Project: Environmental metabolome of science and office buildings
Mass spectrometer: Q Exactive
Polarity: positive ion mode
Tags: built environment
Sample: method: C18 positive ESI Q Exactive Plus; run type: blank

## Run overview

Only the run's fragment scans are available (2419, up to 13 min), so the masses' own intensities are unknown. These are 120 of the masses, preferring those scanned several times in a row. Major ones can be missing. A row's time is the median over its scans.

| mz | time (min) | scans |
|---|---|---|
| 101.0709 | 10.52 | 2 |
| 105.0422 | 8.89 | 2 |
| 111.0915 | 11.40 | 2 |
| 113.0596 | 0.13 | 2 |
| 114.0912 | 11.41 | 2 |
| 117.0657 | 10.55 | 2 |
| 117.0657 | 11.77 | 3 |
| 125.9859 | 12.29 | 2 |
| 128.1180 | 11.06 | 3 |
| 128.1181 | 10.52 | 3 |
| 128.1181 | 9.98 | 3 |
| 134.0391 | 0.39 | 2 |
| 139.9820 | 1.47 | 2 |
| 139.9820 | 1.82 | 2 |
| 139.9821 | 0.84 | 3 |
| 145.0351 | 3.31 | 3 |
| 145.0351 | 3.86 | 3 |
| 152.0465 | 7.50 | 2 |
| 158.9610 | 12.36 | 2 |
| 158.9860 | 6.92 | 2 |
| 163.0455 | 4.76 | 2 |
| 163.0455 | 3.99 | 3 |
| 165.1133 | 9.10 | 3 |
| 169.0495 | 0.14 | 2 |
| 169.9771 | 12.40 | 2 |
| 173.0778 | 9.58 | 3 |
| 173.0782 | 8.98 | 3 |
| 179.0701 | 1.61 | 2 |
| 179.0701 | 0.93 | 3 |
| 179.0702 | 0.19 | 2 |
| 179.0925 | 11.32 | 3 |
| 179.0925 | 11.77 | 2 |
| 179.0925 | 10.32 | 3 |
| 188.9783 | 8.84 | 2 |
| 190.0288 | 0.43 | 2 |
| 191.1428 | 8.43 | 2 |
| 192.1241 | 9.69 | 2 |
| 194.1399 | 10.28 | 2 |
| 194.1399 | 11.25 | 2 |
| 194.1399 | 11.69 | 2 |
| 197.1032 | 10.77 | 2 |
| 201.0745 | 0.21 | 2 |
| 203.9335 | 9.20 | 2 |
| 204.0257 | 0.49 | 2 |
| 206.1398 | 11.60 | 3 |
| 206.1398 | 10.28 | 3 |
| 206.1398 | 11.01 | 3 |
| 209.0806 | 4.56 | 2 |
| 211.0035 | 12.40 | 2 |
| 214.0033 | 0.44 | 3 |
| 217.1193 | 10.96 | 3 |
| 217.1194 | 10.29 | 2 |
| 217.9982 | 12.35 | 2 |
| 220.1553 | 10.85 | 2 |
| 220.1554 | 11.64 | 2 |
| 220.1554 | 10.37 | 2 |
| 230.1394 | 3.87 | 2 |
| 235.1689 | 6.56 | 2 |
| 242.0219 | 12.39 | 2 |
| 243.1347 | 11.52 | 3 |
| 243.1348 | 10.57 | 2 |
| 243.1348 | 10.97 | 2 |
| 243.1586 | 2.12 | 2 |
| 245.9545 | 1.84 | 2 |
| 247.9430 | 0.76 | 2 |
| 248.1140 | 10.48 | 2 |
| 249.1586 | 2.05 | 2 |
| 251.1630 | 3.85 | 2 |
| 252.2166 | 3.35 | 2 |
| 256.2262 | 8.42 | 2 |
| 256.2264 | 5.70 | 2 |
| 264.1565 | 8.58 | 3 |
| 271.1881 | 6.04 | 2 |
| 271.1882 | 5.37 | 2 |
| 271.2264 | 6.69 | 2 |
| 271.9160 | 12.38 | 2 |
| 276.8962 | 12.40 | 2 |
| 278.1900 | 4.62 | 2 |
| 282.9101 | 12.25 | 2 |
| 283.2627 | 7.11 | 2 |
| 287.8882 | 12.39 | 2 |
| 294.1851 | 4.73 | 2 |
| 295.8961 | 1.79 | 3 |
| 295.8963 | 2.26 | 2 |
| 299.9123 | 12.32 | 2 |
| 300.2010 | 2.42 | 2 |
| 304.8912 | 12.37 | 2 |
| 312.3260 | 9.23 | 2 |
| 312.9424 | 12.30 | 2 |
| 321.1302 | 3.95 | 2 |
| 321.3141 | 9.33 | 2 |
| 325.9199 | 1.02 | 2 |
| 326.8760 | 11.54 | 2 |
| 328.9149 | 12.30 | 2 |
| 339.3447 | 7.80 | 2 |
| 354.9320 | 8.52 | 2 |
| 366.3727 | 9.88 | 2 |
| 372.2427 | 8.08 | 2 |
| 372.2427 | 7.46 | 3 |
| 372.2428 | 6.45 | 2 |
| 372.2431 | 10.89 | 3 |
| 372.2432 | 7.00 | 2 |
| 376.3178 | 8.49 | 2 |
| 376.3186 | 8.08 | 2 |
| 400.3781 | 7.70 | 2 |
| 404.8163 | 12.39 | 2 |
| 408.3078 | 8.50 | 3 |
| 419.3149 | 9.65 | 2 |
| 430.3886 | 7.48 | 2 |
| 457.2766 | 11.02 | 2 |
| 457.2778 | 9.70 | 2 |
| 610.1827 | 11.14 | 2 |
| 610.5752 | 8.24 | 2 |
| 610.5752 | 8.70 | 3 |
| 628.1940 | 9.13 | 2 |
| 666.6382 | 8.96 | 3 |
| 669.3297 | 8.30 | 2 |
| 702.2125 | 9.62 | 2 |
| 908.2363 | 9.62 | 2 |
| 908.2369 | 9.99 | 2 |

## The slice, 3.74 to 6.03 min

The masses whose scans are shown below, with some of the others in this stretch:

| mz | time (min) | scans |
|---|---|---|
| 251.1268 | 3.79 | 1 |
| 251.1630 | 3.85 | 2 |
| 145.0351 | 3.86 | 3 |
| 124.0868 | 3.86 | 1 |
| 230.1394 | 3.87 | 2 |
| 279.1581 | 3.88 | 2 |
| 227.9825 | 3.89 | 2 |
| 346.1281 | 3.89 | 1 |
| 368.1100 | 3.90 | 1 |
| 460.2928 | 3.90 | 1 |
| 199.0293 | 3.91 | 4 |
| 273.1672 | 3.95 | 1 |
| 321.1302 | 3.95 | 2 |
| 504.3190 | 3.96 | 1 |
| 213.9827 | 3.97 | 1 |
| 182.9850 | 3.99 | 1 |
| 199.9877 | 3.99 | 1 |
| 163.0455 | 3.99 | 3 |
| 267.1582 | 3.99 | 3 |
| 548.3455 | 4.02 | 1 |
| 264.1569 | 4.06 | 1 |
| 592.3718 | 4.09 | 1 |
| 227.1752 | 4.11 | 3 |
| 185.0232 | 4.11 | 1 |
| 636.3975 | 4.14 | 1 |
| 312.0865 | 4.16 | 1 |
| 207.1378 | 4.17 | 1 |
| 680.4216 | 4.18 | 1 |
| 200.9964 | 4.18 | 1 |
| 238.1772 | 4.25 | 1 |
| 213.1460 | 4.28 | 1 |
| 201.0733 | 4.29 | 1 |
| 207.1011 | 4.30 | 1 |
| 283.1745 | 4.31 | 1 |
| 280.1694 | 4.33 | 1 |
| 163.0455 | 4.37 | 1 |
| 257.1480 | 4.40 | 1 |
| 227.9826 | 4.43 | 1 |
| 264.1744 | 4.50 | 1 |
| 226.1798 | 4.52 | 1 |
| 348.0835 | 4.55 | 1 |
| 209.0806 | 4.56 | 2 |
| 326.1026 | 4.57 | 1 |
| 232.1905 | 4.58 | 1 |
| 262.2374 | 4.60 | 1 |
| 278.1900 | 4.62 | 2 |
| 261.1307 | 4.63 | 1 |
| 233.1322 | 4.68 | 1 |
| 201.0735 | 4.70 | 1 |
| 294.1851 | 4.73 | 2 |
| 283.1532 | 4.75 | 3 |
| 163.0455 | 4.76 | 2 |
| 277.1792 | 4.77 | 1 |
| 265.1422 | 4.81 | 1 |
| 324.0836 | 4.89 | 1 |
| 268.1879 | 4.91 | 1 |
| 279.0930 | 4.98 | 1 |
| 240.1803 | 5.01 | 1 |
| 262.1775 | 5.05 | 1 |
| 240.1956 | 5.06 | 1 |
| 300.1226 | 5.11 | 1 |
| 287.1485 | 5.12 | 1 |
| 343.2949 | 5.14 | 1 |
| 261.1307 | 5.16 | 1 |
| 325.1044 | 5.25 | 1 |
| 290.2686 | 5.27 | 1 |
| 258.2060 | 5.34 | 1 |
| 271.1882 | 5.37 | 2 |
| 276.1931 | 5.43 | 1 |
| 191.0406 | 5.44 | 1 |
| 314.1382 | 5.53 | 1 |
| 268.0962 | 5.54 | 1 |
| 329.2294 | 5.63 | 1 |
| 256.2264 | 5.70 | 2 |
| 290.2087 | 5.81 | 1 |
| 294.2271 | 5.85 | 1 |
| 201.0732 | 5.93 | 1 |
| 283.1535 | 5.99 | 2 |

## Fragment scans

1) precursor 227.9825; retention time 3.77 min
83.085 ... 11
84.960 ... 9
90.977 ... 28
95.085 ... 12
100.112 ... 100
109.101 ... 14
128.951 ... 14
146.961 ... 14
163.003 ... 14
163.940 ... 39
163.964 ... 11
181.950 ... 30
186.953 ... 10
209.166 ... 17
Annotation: Reads as iron adduct ion (FeC6H8N2O4+).

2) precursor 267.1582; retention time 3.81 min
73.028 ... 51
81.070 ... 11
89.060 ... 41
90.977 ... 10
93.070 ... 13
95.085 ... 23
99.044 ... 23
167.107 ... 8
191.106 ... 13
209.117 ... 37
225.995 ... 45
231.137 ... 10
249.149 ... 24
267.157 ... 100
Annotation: Mass differences fit H2O to 249.149, 2 H2O to 231.137. By mass alone: 99.044 C5H7O2+, 95.085 C7H11+, 93.070 C7H9+, 89.060 C4H9O2+, 81.070 C6H9+, 73.028 C3H5O2+. Often a marker: 89.060 (polyethylene glycol unit); isomers are possible.

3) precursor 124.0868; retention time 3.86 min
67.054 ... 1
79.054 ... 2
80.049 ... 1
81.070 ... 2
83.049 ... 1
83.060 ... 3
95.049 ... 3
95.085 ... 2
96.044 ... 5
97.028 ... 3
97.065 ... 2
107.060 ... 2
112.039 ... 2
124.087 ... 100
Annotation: Composition C6H10N3+; not identified further.

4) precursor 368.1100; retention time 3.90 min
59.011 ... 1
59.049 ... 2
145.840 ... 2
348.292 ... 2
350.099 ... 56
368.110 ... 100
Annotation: Best ion formula, uncertain: C18H19NNaO6+. A better scan would help confirm this.
Peak formulas, by exact mass:
- 368.110 precursor
- 350.099 C18H17NNaO5+ (H2O lost)

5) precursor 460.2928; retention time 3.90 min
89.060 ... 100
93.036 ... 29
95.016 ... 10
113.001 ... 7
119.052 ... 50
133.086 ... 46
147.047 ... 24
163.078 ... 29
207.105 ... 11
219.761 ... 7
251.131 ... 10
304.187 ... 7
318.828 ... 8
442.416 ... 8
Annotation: By mass alone: 133.086 C6H13O3+, 89.060 C4H9O2+. Often a marker: 133.086 (polyethylene glycol unit), 89.060 (polyethylene glycol unit); isomers are possible.

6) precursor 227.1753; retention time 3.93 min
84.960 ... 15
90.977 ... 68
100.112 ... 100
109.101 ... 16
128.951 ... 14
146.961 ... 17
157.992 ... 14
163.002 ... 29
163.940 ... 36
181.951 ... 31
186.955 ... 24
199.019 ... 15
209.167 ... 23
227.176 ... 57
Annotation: Best ion formula, uncertain: C12H23N2O2+. Much of the strong signal is not assigned to this ion.

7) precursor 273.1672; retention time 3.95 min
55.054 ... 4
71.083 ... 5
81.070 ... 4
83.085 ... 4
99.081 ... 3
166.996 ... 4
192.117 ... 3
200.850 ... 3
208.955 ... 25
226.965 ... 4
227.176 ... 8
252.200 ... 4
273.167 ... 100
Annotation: By mass alone: 83.085 C6H11+, 81.070 C6H9+, 55.054 C4H7+.

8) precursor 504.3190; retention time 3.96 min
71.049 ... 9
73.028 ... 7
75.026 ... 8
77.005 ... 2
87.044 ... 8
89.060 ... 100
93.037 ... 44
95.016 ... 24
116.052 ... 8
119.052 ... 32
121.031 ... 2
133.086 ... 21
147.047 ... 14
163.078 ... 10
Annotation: By mass alone: 133.086 C6H13O3+, 89.060 C4H9O2+, 87.044 C4H7O2+, 73.028 C3H5O2+, 71.049 C4H7O+. Often a marker: 133.086 (polyethylene glycol unit), 89.060 (polyethylene glycol unit); isomers are possible.

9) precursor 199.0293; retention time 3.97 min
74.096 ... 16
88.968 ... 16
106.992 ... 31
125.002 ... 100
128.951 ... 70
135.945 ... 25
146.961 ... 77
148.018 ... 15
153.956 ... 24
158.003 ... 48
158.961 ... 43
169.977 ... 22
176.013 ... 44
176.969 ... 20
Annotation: Likely inorganic or metal-containing ion.

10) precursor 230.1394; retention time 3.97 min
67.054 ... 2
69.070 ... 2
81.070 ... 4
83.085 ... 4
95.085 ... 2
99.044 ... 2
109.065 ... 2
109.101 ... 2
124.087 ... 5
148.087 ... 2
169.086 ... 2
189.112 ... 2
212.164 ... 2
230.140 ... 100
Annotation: Best ion formula, uncertain: C12H16N5+. The call may need more than this one scan.
Peak formulas, by exact mass:
- 230.140 precursor
- 189.112 C10H13N4+ (C2H3N lost)
- 148.087 C8H10N3+ (C4H6N2 lost)
- 124.087 C6H10N3+
- 109.101 C8H13+
- 95.085 C7H11+
- 83.085 C6H11+
- 81.070 C6H9+
- 69.070 C5H9+
- 67.054 C5H7+

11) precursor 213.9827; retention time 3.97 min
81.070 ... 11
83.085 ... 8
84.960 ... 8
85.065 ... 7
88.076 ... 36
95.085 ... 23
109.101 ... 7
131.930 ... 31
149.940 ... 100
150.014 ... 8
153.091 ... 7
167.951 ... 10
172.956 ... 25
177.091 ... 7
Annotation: Unassigned.

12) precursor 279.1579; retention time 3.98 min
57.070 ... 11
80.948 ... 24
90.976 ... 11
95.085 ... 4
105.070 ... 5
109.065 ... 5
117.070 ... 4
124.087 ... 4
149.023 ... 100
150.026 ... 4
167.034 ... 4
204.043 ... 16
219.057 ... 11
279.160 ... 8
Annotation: Likely formula C16H22O4 ([M+H]+, ion C16H23O4+). Class: Benzene and substituted derivatives. A better scan would help confirm this.
Candidates for C16H22O4 [M+H]+, with the chance of each:
- Dibutyl phthalate, CCCCOC(=O)c1ccccc1C(=O)OCCCC (0.10)
- Diisobutyl phthalate, CC(C)COC(=O)c1ccccc1C(=O)OCC(C)C (0.04)
- O=C1CCC2(CC1)OOC1(O2)C2CC3CC(C2)CC1C3 (0.03)
- MEHP, CCCCC(CC)COC(=O)c1ccccc1C(=O)O (0.03)
- not listed (0.80)
Peak formulas, by exact mass:
- 279.160 precursor
- 167.034 C8H7O4+
- 149.023 C8H5O3+
- 117.070 C9H9+
- 109.065 C7H9O+
- 105.070 C8H9+
- 95.085 C7H11+
- 57.070 C4H9+

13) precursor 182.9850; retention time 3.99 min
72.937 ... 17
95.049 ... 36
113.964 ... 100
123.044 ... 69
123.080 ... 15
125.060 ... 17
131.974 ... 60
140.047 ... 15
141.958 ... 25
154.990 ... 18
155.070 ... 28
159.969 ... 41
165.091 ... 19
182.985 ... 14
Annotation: Reads as iron adduct ion (FeC5H7N2O2+).

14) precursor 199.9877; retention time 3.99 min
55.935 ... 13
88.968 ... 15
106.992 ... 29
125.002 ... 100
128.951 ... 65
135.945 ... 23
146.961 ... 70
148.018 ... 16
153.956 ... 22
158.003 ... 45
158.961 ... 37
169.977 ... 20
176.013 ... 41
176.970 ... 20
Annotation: Reads as iron adduct ion (FeC5H8N2O3+).

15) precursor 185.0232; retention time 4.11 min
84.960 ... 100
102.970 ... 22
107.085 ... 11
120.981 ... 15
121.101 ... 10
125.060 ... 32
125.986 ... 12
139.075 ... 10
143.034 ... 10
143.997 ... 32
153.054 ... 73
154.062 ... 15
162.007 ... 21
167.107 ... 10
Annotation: Unknown.

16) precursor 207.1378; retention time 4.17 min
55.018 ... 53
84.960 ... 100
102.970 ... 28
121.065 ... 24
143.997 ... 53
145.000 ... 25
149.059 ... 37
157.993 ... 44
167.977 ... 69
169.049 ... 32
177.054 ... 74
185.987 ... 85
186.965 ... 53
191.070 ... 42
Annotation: Composition C13H19O2+; not identified further. A better scan would help confirm this. Much of the strong signal is not assigned to this ion.

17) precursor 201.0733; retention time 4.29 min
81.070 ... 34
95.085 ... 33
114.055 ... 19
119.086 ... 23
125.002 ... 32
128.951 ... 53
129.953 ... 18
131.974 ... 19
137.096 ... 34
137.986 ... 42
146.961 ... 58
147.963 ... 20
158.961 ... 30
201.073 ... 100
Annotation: Best ion formula, uncertain: C7H14NaO5+. The call may need more than this one scan. Much of the strong signal is not assigned to this ion.

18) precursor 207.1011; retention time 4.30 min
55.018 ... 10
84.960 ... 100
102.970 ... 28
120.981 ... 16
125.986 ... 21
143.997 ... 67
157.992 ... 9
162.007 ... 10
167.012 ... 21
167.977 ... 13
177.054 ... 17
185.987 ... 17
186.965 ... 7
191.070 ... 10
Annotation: Reads as calcium adduct ion (CaC6H19N2O3+).

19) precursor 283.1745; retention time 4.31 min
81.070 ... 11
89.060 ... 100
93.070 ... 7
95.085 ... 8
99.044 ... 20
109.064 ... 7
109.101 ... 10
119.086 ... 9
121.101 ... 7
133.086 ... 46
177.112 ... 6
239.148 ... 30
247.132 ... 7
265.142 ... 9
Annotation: Likely Hexaethylene glycol, OCCOCCOCCOCCOCCOCCO or a close isomer (C12H26O7, [M+H]+). Class: Organooxygen compounds.
Candidates for C12H26O7 [M+H]+, with the chance of each:
- Hexaethylene glycol, OCCOCCOCCOCCOCCOCCO (0.41)
- not listed (0.59)
Peak formulas, by exact mass:
- 239.148 C10H23O6+ (C2H4O lost)
- 177.112 C8H17O4+
- 133.086 C6H13O3+
- 121.101 C9H13+
- 119.086 C9H11+
- 109.101 C8H13+
- 109.064 C7H9O+
- 99.044 C5H7O2+
- 95.085 C7H11+
- 93.070 C7H9+
- 89.060 C4H9O2+
- 81.070 C6H9+

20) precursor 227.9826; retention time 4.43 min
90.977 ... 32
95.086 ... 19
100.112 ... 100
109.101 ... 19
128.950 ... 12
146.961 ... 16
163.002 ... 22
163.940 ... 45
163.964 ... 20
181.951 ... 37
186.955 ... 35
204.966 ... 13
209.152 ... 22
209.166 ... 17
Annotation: Reads as iron adduct ion (FeC6H8N2O4+).

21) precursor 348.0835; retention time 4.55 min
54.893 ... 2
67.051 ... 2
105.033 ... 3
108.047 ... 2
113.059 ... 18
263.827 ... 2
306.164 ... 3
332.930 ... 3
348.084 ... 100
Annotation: Candidate ion formulas, none certain: C18H15NNaO5+ 0.09. By mass alone: 113.059 C6H9O2+.

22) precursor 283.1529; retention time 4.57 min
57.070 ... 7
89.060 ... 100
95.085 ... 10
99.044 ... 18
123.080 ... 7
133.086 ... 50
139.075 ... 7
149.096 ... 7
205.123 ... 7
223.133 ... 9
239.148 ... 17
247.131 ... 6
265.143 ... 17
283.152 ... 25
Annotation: Best ion formula, uncertain: C15H23O5+. A better scan would help confirm this.
Peak formulas, by exact mass:
- 283.152 precursor
- 265.143 C15H21O4+ (H2O lost)
- 223.133 C13H19O3+ (C2H4O2 lost)
- 205.123 C13H17O2+ (C2H6O3 lost)
- 149.096 C10H13O+
- 139.075 C8H11O2+
- 133.086 C6H13O3+
- 123.080 C8H11O+
- 99.044 C5H7O2+
- 95.085 C7H11+
- 89.060 C4H9O2+
- 57.070 C4H9+

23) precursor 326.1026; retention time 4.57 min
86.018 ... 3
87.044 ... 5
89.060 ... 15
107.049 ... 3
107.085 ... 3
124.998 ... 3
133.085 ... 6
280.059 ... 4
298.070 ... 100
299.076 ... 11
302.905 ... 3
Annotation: Candidate ion formulas, none certain: C18H16NO5+ 0.70. Top candidate: [M+H]+ of C18H15NO5. Under C18H16NO5+: assigned product ions: 298.070 C16H12NO5+, 87.044 C4H7O2+. Mass differences fit C2H4 to 298.070.

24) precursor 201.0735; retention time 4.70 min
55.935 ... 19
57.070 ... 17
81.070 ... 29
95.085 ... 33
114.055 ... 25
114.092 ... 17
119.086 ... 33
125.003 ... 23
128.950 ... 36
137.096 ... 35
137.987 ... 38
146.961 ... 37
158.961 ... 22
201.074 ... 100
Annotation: By mass alone: 81.070 C6H9+, 57.070 C4H9+.

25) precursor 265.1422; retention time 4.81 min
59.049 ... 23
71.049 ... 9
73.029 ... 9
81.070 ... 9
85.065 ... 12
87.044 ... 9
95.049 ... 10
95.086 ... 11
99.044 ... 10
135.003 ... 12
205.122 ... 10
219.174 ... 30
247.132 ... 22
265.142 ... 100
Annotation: Mass differences fit H2O to 247.132, C2H4O2 to 205.122. By mass alone: 99.044 C5H7O2+, 95.086 C7H11+, 95.049 C6H7O+, 87.044 C4H7O2+, 85.065 C5H9O+, 81.070 C6H9+, 73.029 C3H5O2+, 71.049 C4H7O+, 59.049 C3H7O+.

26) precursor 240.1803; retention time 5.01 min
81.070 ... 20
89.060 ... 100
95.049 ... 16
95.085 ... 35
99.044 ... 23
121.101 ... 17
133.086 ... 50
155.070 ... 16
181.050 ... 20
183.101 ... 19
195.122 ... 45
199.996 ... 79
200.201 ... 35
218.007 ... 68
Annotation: Likely formula C10H22O5 ([M+NH4]+, ion C10H26NO5+). Much of the strong signal is not assigned to this ion.

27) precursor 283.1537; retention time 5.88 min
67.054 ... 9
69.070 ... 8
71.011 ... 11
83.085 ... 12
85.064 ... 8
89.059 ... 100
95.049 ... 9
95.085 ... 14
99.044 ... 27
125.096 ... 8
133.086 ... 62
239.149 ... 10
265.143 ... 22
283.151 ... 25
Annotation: Composition C15H23O5+; not identified further. A better scan would help confirm this.
Peak formulas, by exact mass:
- 283.151 precursor
- 265.143 C15H21O4+ (H2O lost)
- 133.086 C6H13O3+
- 125.096 C8H13O+
- 99.044 C5H7O2+
- 95.085 C7H11+
- 95.049 C6H7O+
- 89.059 C4H9O2+
- 85.064 C5H9O+
- 83.085 C6H11+
- 69.070 C5H9+
- 67.054 C5H7+

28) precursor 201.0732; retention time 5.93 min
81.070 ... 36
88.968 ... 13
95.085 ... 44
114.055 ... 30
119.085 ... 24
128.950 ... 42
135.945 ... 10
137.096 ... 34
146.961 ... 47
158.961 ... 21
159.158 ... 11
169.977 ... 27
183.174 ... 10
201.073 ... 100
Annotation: Unassigned.

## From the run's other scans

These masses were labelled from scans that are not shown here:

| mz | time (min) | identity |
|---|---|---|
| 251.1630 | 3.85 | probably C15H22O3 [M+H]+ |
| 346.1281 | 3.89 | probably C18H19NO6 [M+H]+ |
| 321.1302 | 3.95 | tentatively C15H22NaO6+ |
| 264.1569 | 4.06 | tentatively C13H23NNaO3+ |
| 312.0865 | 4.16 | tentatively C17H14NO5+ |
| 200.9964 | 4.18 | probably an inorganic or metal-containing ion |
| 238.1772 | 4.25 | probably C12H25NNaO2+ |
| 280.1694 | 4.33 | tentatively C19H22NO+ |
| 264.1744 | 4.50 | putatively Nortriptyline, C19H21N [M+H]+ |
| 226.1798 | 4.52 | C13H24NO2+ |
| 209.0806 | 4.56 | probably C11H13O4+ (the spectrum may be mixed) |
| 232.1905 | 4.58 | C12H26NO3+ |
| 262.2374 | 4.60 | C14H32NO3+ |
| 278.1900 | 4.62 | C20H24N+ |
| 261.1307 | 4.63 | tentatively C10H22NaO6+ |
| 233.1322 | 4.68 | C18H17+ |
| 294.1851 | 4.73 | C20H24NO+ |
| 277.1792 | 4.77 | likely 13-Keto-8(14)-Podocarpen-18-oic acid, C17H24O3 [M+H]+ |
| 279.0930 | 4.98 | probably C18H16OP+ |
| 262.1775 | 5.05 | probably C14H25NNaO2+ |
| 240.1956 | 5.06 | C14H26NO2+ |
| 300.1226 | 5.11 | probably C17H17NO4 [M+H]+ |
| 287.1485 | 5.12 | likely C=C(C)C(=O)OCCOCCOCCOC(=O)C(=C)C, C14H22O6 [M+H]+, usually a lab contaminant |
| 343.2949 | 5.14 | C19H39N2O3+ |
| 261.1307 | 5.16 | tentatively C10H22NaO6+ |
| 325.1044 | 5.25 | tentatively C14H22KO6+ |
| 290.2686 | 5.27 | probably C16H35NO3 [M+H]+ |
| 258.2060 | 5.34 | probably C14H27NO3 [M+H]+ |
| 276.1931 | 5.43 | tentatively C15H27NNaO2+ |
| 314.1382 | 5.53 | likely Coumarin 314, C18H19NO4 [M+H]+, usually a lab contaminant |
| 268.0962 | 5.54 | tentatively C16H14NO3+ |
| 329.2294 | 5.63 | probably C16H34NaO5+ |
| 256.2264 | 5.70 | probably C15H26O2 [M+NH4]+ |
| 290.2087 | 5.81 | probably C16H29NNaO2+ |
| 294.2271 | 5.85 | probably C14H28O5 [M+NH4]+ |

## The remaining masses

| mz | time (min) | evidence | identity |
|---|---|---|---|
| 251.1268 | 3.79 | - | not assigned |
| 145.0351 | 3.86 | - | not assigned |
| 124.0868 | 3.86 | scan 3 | probably C6H10N3+ |
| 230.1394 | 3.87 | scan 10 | tentatively C12H16N5+ |
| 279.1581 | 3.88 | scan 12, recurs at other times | probably C16H22O4 [M+H]+ (perhaps background, or a peak's tail) |
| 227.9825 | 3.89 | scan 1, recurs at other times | probably an iron adduct ion (perhaps background, or a peak's tail) |
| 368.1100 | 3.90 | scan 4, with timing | probably [M+Na]+ of the molecule that gives 346.1281 (C18H19NO6) |
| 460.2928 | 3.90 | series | probably an ethoxylated polymer, one of a series with steps of C2H4O |
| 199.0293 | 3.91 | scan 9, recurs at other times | probably an inorganic or metal-containing ion (perhaps background, or a peak's tail) |
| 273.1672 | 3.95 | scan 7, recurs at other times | not assigned (perhaps background, or a peak's tail) |
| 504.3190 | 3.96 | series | probably an ethoxylated polymer, one of a series with steps of C2H4O |
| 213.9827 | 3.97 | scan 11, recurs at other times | not assigned (perhaps background, or a peak's tail) |
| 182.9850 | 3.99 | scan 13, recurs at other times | probably an iron adduct ion (perhaps background, or a peak's tail) |
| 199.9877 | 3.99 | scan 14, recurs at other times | probably an iron adduct ion (perhaps background, or a peak's tail) |
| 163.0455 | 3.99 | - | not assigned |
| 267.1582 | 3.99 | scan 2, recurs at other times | not assigned (perhaps background, or a peak's tail) |
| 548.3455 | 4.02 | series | probably an ethoxylated polymer, one of a series with steps of C2H4O |
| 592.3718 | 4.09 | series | probably an ethoxylated polymer, one of a series with steps of C2H4O |
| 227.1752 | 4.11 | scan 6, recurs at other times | tentatively C12H23N2O2+ (the spectrum may be mixed) (perhaps background, or a peak's tail) |
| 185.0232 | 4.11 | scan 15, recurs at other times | not assigned (perhaps background, or a peak's tail) |
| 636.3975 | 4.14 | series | probably an ethoxylated polymer, one of a series with steps of C2H4O |
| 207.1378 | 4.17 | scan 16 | probably C13H19O2+ (the spectrum may be mixed) |
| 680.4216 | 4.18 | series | probably an ethoxylated polymer, one of a series with steps of C2H4O |
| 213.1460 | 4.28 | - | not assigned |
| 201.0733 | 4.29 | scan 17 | tentatively C7H14NaO5+ (the spectrum may be mixed) |
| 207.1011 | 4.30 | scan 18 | probably a calcium adduct ion |
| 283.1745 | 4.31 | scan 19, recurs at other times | likely Hexaethylene glycol or an isomer, C12H26O7 [M+H]+, usually a lab contaminant (perhaps background, or a peak's tail) |
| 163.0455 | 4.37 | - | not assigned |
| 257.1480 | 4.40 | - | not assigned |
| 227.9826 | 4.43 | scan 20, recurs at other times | probably an iron adduct ion (perhaps background, or a peak's tail) |
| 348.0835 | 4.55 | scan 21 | not assigned |
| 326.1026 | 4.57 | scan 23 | not assigned |
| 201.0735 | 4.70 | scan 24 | not assigned |
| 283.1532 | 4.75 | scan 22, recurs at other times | tentatively C15H23O5+ (perhaps background, or a peak's tail) |
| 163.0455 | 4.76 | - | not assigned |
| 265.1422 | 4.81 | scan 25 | not assigned |
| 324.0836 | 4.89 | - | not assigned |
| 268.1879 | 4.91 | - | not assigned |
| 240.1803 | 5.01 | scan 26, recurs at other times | probably C10H22O5 [M+NH4]+ (the spectrum may be mixed) (perhaps background, or a peak's tail) |
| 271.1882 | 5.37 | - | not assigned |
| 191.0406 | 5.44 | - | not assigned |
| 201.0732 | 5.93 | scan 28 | not assigned |
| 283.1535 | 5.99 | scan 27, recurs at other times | probably C15H23O5+ (perhaps background, or a peak's tail) |

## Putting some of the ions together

- At 3.89 min, 2 masses probably come from one molecule, C18H19NO6: 346.1281 [M+H]+ and 368.1100 [M+Na]+.